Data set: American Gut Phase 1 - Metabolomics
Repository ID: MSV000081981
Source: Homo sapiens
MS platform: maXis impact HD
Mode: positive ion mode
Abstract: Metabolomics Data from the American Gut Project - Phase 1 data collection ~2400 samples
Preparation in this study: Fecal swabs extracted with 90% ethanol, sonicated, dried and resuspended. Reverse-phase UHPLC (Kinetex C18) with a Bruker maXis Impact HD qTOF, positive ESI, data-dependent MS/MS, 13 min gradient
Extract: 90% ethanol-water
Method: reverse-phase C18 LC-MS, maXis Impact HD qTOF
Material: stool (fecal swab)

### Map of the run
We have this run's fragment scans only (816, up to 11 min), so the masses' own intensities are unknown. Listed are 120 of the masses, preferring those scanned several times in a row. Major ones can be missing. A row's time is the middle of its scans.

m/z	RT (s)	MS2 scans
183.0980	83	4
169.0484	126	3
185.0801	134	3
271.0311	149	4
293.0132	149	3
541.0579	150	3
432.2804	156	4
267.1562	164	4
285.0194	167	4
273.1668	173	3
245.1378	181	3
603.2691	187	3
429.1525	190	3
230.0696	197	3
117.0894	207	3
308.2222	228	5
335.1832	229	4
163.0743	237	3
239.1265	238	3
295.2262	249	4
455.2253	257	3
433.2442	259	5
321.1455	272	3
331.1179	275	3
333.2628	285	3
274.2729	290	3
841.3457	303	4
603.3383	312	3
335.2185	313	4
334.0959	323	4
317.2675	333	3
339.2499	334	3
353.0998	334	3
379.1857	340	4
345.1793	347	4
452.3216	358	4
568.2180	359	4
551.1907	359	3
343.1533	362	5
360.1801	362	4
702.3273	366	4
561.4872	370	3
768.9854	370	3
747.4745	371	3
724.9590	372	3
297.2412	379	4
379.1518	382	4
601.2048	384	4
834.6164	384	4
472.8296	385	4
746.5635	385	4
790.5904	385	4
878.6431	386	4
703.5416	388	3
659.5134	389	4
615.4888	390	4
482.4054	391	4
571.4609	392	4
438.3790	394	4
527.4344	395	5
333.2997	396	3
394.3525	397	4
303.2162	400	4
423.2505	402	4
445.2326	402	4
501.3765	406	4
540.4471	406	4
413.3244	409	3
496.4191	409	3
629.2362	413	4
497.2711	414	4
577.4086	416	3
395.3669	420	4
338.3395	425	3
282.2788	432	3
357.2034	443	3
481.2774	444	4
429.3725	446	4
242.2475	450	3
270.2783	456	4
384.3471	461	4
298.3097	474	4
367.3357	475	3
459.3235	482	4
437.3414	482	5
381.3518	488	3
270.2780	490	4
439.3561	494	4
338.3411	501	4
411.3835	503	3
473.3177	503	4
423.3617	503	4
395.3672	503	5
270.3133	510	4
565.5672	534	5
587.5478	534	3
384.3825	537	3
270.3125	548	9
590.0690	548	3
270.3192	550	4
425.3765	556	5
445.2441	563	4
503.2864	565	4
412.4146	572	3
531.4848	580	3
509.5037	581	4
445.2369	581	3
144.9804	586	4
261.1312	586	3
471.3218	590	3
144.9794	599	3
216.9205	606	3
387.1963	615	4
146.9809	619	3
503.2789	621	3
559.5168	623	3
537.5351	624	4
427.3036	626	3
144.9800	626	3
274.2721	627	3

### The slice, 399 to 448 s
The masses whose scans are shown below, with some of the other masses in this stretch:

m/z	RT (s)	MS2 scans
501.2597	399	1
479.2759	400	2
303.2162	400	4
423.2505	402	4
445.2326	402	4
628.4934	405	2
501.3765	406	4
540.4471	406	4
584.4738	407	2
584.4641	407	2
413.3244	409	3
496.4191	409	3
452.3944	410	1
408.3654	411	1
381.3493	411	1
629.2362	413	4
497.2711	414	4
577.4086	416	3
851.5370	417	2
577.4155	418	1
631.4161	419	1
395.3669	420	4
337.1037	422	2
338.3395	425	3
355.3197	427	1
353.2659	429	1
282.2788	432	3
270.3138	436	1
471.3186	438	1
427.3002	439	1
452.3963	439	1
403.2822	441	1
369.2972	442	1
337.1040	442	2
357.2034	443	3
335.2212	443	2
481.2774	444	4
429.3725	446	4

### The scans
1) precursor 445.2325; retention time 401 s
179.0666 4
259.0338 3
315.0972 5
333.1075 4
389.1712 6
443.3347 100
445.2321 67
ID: Fragment formulas: 389.1712 C16H31NaO7P+, 333.1075 C12H23NaO7P+, 315.0972 C12H21NaO6P+. Best ion formula, uncertain: C20H39NaO7P+. Some main peaks are unassigned, so the spectrum may be mixed.

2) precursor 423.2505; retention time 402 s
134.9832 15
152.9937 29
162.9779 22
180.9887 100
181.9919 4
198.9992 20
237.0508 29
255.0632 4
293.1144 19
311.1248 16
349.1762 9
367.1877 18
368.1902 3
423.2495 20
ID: Mass differences fit C4H8 to 367.1877. Fragment formulas: 293.1144 C12H22O6P+, 237.0508 C8H14O6P+, 198.9992 C4H8O7P+, 180.9887 C4H6O6P+, 162.9779 C4H4O5P+, 152.9937 C3H6O5P+. [M+H]+ of C20H39O7P, probably dibutyl 2-dibutoxyphosphorylbutanedioate, CCCCOC(=O)CC(C(=O)OCCCC)P(=O)(OCCCC)OCCCC.
Candidates for C20H39O7P [M+H]+, with the chance of each:
  dibutyl 2-dibutoxyphosphorylbutanedioate, CCCCOC(=O)CC(C(=O)OCCCC)P(=O)(OCCCC)OCCCC (0.76)
  not listed (0.24)

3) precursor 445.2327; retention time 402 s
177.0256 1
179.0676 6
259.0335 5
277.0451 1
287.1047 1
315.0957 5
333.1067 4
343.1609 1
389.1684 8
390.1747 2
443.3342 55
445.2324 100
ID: Comes out with scan 2, and together they fit one molecule, C20H39O7P, as [M+H]+ there and [M+Na]+ here. The ion is then C20H39NaO7P+.

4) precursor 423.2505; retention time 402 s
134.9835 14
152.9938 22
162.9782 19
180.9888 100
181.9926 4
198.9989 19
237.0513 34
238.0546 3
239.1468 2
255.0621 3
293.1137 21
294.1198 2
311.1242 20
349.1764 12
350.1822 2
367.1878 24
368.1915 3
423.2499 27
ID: Mass differences fit C4H8 to 367.1878. Fragments: 237.0513 C8H14O6P+, 180.9888 C4H6O6P+. [M+H]+ of C20H39O7P, probably dibutyl 2-dibutoxyphosphorylbutanedioate, CCCCOC(=O)CC(C(=O)OCCCC)P(=O)(OCCCC)OCCCC.
Candidates for C20H39O7P [M+H]+, with the chance of each:
  dibutyl 2-dibutoxyphosphorylbutanedioate, CCCCOC(=O)CC(C(=O)OCCCC)P(=O)(OCCCC)OCCCC (0.76)
  not listed (0.24)

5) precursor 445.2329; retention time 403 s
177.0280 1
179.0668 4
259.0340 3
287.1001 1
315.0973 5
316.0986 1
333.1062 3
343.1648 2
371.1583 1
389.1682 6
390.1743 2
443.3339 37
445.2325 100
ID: Elutes with scan 2, and together they fit one molecule, C20H39O7P, as [M+H]+ there and [M+Na]+ here. That would make the ion C20H39NaO7P+.

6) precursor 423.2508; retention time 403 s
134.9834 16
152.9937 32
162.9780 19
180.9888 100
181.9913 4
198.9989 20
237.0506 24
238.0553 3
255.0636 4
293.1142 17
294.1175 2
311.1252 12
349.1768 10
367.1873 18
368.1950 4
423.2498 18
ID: Mass differences fit C4H8 to 367.1873. Assigned product ions: 237.0506 C8H14O6P+, 198.9989 C4H8O7P+, 180.9888 C4H6O6P+, 152.9937 C3H6O5P+. [M+H]+ of C20H39O7P, probably dibutyl 2-dibutoxyphosphorylbutanedioate, CCCCOC(=O)CC(C(=O)OCCCC)P(=O)(OCCCC)OCCCC.
Candidates for C20H39O7P [M+H]+, with the chance of each:
  dibutyl 2-dibutoxyphosphorylbutanedioate, CCCCOC(=O)CC(C(=O)OCCCC)P(=O)(OCCCC)OCCCC (0.76)
  not listed (0.24)

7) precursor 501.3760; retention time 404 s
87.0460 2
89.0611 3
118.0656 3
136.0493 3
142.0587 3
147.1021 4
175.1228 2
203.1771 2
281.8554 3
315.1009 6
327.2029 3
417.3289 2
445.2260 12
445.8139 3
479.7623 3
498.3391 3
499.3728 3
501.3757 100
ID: Best ion formula, uncertain: C26H54NaO7+. This ion alone may not settle the call.

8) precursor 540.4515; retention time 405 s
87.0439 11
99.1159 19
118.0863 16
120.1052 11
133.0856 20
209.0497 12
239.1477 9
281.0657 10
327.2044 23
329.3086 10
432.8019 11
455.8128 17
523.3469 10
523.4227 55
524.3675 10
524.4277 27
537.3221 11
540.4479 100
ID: Mass differences fit NH3 to 523.4227. Fragments with one fitting formula: 118.0863 C5H12NO2+, 99.1159 C7H15+, 87.0439 C4H7O2+. No formula scored well. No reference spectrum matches.

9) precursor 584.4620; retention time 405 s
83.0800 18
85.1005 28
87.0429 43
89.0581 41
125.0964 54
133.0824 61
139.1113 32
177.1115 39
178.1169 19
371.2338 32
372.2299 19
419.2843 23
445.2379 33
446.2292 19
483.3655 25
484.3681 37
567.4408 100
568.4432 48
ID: Fragments with one fitting formula: 125.0964 C8H13O+, 87.0429 C4H7O2+, 85.1005 C6H13+. No formula scored well. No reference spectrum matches.

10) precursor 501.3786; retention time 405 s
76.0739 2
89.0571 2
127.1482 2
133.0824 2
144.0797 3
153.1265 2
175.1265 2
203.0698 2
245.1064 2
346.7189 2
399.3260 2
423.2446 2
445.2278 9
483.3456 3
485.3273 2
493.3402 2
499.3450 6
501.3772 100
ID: Fragments with one fitting formula: 144.0797 C10H10N+, 127.1482 C9H19+. No formula scored well. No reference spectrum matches.

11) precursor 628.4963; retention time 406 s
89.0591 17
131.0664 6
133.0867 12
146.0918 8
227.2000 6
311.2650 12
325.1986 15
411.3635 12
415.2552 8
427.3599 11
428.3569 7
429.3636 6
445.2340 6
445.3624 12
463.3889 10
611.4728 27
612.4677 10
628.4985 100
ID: Fragments with one fitting formula: 146.0918 C5H12N3O2+, 133.0867 C6H13O3+, 89.0591 C4H9O2+. No formula scored well. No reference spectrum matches.

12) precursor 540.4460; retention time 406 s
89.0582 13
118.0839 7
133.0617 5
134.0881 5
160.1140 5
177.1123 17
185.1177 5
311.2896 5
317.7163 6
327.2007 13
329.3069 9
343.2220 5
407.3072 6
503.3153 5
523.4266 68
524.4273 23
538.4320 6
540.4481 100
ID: Best ion formula, uncertain: C28H62NO8+. This scan alone may not settle the call.

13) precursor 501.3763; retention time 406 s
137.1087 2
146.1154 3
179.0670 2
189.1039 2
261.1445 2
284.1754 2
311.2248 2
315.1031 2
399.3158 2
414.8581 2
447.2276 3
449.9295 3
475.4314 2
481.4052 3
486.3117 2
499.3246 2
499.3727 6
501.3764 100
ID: Best ion formula, uncertain: C26H54NaO7+. This ion alone may not settle the call.

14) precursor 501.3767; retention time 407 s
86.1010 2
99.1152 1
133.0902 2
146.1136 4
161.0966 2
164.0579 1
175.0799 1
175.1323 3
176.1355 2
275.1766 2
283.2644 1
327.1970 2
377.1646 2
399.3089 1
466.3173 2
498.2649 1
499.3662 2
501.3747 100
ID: Best ion formula, uncertain: C26H54NaO7+. This ion alone may not settle the call.

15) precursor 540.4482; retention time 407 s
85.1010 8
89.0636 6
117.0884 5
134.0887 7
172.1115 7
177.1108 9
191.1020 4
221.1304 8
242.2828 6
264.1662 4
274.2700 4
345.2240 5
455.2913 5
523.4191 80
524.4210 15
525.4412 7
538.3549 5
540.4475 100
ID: Mass differences fit NH3 to 523.4191. Best ion formula, uncertain: C28H62NO8+. This scan alone may not settle the call.
Candidates for C28H58O8 [M+NH4]+, with the chance of each:
  CCCCCCCCCCCCCCOCCOCCOCCOCCOCCOCCOCCO (0.24)
  not listed (0.76)

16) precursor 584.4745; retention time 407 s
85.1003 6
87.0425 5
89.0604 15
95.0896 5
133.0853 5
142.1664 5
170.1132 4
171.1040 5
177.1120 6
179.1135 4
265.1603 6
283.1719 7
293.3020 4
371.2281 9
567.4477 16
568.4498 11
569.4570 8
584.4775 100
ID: Mass differences fit NH3 to 567.4477. Fragments with one fitting formula: 89.0604 C4H9O2+, 85.1003 C6H13+. No formula scored well. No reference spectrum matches.

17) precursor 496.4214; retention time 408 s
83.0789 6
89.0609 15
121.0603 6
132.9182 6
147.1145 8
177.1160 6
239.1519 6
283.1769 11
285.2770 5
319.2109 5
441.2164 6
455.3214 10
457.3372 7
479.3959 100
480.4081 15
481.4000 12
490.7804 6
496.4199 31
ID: Mass differences fit NH3 to 479.3959. Best ion formula, uncertain: C26H58NO7+.
Candidates for C26H54O7 [M+NH4]+, with the chance of each:
  3,6,9,12,15,18-Hexaoxadotriacontan-1-ol, CCCCCCCCCCCCCCOCCOCCOCCOCCOCCOCCO (0.20)
  not listed (0.80)

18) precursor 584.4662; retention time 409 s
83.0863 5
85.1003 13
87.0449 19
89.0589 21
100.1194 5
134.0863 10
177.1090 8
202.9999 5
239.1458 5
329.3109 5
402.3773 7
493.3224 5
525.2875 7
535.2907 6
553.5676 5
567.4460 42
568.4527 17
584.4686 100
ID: Fragments with one fitting formula: 89.0589 C4H9O2+, 87.0449 C4H7O2+, 85.1003 C6H13+, 83.0863 C6H11+. No formula scored well. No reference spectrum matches.

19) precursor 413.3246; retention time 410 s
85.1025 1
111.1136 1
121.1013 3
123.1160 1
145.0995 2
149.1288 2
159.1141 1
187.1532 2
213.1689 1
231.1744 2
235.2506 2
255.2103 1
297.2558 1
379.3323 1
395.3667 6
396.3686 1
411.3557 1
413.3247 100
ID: Fragments with one fitting formula: 123.1160 C9H15+, 121.1013 C9H13+. No formula scored well. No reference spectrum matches.

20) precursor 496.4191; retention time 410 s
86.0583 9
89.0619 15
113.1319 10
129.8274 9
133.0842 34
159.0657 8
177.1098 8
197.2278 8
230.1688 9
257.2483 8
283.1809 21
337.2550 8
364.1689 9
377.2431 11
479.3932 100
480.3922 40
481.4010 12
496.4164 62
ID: Mass differences fit NH3 to 479.3932. Assigned product ions: 479.3932 C26H55O7+, 113.1319 C8H17+. Best ion formula, uncertain: C26H58NO7+.

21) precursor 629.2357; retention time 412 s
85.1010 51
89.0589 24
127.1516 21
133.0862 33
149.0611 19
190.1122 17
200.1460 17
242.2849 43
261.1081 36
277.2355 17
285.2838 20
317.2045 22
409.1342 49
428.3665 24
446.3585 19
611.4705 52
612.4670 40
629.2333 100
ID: Fragments with one fitting formula: 133.0862 C6H13O3+, 89.0589 C4H9O2+, 85.1010 C6H13+. No formula scored well. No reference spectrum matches.

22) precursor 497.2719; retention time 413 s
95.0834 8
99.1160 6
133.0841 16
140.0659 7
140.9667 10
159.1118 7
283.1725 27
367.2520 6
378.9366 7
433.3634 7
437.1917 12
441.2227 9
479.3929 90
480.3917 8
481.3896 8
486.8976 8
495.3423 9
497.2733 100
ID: Fragments with one fitting formula: 99.1160 C7H15+. No formula scored well. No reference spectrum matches.

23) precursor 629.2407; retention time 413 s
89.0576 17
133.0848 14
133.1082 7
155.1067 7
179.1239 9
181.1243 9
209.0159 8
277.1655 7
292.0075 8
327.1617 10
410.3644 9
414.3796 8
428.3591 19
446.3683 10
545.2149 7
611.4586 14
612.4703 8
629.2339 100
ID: Fragments with one fitting formula: 155.1067 C9H15O2+. No formula scored well. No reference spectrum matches.

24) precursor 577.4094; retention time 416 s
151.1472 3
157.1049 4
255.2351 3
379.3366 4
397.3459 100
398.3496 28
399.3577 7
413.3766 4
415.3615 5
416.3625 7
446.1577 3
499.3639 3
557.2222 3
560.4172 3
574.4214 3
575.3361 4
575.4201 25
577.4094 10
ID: Mass differences fit C6H12O6 to 397.3459. Best ion formula, uncertain: C34H57O7+. This scan alone may not settle the call.

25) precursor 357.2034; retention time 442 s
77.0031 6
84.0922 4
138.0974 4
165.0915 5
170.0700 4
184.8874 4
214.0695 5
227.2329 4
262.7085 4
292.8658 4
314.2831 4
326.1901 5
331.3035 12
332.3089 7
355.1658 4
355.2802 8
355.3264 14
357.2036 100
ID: The ion is C20H30NaO4+. This ion alone may not settle the call.

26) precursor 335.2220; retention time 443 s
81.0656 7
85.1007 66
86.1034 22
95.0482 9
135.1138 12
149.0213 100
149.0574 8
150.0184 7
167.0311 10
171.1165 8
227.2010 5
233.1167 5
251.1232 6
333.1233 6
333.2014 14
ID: Assigned product ions: 171.1165 C13H15+, 95.0482 C6H7O+, 85.1007 C6H13+. Ion C20H31O4+, likely [M+H]+ of C20H30O4; structure open. Some main peaks are unassigned, so the spectrum may be mixed.

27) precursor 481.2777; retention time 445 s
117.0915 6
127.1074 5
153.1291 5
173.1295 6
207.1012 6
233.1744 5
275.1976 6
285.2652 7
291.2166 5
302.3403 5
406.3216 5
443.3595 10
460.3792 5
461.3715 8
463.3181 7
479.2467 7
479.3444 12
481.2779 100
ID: Best ion formula, uncertain: C24H42NaO8+. This ion alone may not settle the call.

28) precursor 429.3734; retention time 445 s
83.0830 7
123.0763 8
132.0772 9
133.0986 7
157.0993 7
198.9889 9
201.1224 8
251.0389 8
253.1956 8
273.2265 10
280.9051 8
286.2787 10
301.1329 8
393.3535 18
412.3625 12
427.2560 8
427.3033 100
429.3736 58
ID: Mass differences fit 2 H2O to 393.3535. Best ion formula, uncertain: C29H49O2+. This scan alone may not settle the call.

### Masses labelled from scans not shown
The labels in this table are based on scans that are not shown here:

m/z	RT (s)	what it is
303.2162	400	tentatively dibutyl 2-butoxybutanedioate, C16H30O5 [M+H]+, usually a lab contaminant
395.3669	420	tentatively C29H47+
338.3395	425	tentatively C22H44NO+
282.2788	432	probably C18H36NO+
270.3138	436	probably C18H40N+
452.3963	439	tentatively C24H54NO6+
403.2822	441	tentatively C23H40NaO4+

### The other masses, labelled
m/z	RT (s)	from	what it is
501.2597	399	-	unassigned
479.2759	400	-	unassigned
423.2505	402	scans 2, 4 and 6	likely dibutyl 2-dibutoxyphosphorylbutanedioate, C20H39O7P [M+H]+, usually a lab contaminant
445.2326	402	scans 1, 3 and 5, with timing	probably [M+Na]+ of the molecule that gives 423.2505 (likely dibutyl 2-dibutoxyphosphorylbutanedioate), usually a lab contaminant
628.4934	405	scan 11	unassigned
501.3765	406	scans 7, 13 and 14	tentatively C26H54NaO7+
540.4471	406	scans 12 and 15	tentatively C28H62NO8+, in a PEG-type series, so probably a contaminant
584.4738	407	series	likely a PEG-type polymer or detergent, one of a series 44.026 Da apart in neutral mass
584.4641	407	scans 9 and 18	unassigned
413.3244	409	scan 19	unassigned
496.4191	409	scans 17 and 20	tentatively C26H58NO7+, in a PEG-type series, so probably a contaminant
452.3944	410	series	likely a PEG-type polymer or detergent, one of a series 44.026 Da apart in neutral mass
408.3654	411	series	likely a PEG-type polymer or detergent, one of a series 44.026 Da apart in neutral mass
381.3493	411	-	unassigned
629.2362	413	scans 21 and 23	unassigned
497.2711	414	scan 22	unassigned
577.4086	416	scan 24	tentatively C34H57O7+
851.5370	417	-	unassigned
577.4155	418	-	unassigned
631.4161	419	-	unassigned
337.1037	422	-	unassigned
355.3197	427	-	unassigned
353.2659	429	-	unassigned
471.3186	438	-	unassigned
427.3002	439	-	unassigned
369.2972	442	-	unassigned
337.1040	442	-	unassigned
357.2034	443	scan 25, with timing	probably [M+Na]+ of the molecule that gives 335.2212 (C20H30O4)
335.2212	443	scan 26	probably C20H30O4 [M+H]+ (the spectrum may be mixed)
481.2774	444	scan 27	tentatively C24H42NaO8+
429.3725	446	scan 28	tentatively C29H49O2+

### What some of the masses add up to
- At 402 s, 2 masses probably come from one molecule, likely dibutyl 2-dibutoxyphosphorylbutanedioate (C20H39O7P), usually a lab contaminant: 423.2505 [M+H]+ and 445.2326 [M+Na]+.
- At 443 s, 2 masses probably come from one molecule, C20H30O4: 335.2212 [M+H]+ and 357.2034 [M+Na]+.